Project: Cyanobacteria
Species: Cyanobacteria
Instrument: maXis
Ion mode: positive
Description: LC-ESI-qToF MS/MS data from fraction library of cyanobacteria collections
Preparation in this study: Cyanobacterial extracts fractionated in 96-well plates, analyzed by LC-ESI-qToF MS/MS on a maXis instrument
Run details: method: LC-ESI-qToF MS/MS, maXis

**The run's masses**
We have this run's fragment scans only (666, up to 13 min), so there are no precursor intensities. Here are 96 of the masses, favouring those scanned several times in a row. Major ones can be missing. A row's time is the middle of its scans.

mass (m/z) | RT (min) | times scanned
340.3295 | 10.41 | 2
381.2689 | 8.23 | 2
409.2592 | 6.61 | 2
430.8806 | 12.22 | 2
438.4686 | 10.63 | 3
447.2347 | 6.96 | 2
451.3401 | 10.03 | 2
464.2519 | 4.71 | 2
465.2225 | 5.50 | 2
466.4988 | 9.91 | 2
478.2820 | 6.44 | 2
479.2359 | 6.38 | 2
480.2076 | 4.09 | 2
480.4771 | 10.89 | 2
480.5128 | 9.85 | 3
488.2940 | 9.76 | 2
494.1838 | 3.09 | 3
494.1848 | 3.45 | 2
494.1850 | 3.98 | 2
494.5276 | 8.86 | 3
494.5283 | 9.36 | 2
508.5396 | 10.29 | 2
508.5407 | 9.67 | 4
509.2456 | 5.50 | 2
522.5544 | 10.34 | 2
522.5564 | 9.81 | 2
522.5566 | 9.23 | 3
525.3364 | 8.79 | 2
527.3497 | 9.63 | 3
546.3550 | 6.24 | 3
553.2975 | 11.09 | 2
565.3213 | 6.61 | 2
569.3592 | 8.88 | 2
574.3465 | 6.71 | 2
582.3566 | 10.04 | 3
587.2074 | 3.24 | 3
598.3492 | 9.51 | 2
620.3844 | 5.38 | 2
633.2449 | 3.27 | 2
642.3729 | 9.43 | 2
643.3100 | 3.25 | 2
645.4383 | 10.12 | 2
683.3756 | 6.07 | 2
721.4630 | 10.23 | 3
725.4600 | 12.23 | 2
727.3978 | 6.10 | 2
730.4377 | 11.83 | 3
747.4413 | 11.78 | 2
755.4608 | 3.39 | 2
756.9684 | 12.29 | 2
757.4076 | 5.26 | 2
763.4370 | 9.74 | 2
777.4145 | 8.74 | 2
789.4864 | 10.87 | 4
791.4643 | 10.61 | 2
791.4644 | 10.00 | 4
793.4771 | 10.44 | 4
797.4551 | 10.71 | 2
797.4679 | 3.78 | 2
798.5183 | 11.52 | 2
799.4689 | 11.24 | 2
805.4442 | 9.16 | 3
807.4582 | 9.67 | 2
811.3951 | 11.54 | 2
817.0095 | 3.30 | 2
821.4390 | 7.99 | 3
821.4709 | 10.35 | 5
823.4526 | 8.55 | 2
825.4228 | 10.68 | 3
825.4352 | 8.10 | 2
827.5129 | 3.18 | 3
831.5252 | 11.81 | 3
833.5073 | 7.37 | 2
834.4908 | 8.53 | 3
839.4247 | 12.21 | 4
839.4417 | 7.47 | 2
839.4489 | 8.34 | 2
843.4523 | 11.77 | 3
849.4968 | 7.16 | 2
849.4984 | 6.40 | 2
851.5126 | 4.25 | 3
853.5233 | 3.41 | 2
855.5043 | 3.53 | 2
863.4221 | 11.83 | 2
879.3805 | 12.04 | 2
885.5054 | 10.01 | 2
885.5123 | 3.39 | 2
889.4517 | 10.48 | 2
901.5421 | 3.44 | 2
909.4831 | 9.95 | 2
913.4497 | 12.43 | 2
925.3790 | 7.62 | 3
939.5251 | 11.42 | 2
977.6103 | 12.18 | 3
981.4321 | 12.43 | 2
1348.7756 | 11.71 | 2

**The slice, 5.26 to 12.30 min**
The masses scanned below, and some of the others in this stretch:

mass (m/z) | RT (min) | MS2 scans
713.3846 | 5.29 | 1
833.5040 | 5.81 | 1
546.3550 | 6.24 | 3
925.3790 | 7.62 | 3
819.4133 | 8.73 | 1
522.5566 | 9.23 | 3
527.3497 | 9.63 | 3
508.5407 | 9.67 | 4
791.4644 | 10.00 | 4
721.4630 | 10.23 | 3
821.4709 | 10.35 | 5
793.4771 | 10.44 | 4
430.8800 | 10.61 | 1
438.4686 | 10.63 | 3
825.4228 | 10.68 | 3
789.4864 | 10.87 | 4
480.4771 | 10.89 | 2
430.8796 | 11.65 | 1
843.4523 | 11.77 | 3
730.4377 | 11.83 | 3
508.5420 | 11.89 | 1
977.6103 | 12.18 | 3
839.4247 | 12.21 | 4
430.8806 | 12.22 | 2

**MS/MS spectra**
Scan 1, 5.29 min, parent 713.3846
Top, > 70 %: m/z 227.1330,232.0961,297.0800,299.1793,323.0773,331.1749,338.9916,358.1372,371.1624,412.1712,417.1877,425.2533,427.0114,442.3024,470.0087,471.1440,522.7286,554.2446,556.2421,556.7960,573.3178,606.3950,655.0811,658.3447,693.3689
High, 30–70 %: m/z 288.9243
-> Ion formula probably C36H55N3NaO10+. What was isolated is the M+1 isotope of that ion.

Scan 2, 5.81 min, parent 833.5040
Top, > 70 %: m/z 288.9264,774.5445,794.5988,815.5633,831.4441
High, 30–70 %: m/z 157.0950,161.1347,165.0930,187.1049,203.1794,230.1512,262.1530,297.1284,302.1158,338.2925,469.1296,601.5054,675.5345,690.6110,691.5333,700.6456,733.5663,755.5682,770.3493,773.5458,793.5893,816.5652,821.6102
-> Ion formula probably C48H72NaO10+. What was isolated is the M+2 isotope of that ion.

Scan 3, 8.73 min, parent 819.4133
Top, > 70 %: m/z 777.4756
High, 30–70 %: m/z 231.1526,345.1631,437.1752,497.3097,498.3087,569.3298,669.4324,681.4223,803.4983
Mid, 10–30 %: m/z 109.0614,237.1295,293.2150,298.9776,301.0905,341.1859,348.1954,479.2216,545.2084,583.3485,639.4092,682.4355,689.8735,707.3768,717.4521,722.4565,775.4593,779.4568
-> Ion formula probably C41H64NaO15+.
Peaks:
- 237.1295 C17H17O+
- 109.0614 C5H10NaO+

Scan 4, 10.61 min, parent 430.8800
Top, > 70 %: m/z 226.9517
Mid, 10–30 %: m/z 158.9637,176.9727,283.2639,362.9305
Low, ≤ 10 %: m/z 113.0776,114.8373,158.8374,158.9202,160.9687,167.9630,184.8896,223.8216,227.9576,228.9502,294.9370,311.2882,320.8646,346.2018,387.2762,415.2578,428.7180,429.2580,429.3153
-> Likely inorganic or metal-containing ion. A better scan would help confirm this.

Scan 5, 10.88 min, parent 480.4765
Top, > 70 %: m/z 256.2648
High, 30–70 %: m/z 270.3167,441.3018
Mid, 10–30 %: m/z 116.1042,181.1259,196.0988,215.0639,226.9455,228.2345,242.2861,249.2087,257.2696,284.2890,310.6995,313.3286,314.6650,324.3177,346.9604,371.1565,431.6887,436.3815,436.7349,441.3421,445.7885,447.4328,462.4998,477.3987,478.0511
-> Tentatively the lipid Cer 31:0;O2 (C31H63NO3, [M+H-H2O]+).

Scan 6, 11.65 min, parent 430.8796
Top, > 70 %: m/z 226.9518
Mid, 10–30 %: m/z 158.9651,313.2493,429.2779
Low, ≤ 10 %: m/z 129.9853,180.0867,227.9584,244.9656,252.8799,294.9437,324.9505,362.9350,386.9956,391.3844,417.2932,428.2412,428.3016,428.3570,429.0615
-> Likely inorganic or metal-containing ion. A better scan would help confirm this.

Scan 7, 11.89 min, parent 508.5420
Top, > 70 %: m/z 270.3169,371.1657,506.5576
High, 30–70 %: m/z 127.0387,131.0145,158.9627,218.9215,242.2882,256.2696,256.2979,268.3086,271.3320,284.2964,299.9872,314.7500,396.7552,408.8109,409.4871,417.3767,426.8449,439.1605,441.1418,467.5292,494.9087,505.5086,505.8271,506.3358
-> Ion formula probably C34H70NO+. A better scan would help confirm this.

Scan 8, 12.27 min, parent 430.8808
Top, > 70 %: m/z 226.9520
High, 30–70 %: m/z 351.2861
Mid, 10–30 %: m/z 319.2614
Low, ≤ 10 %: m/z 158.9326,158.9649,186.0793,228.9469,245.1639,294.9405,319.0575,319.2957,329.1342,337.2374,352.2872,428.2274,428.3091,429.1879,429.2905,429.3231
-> Likely inorganic or metal-containing ion. A better scan would help confirm this.

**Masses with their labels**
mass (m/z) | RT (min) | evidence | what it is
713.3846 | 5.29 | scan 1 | perhaps an isotope peak of C36H55N3NaO10+
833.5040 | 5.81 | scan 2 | perhaps an isotope peak of C48H72NaO10+
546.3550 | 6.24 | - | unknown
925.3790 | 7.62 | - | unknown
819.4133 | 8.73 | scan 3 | tentatively C41H64NaO15+
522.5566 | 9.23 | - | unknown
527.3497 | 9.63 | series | likely an ethoxylated polymer, one of a series 44.026 Da apart in neutral mass
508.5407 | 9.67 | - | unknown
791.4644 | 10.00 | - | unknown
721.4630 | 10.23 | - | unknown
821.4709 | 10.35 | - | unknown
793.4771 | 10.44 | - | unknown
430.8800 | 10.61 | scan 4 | probably an inorganic or metal-containing ion
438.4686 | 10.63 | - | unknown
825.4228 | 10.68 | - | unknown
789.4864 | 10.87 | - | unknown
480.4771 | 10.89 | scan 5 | tentatively Cer 31:0;O2, C31H63NO3 [M+H-H2O]+
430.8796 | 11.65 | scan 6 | probably an inorganic or metal-containing ion
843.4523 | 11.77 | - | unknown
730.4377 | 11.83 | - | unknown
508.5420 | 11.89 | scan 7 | tentatively C34H70NO+
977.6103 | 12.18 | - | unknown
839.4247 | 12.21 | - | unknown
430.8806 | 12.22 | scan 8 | probably an inorganic or metal-containing ion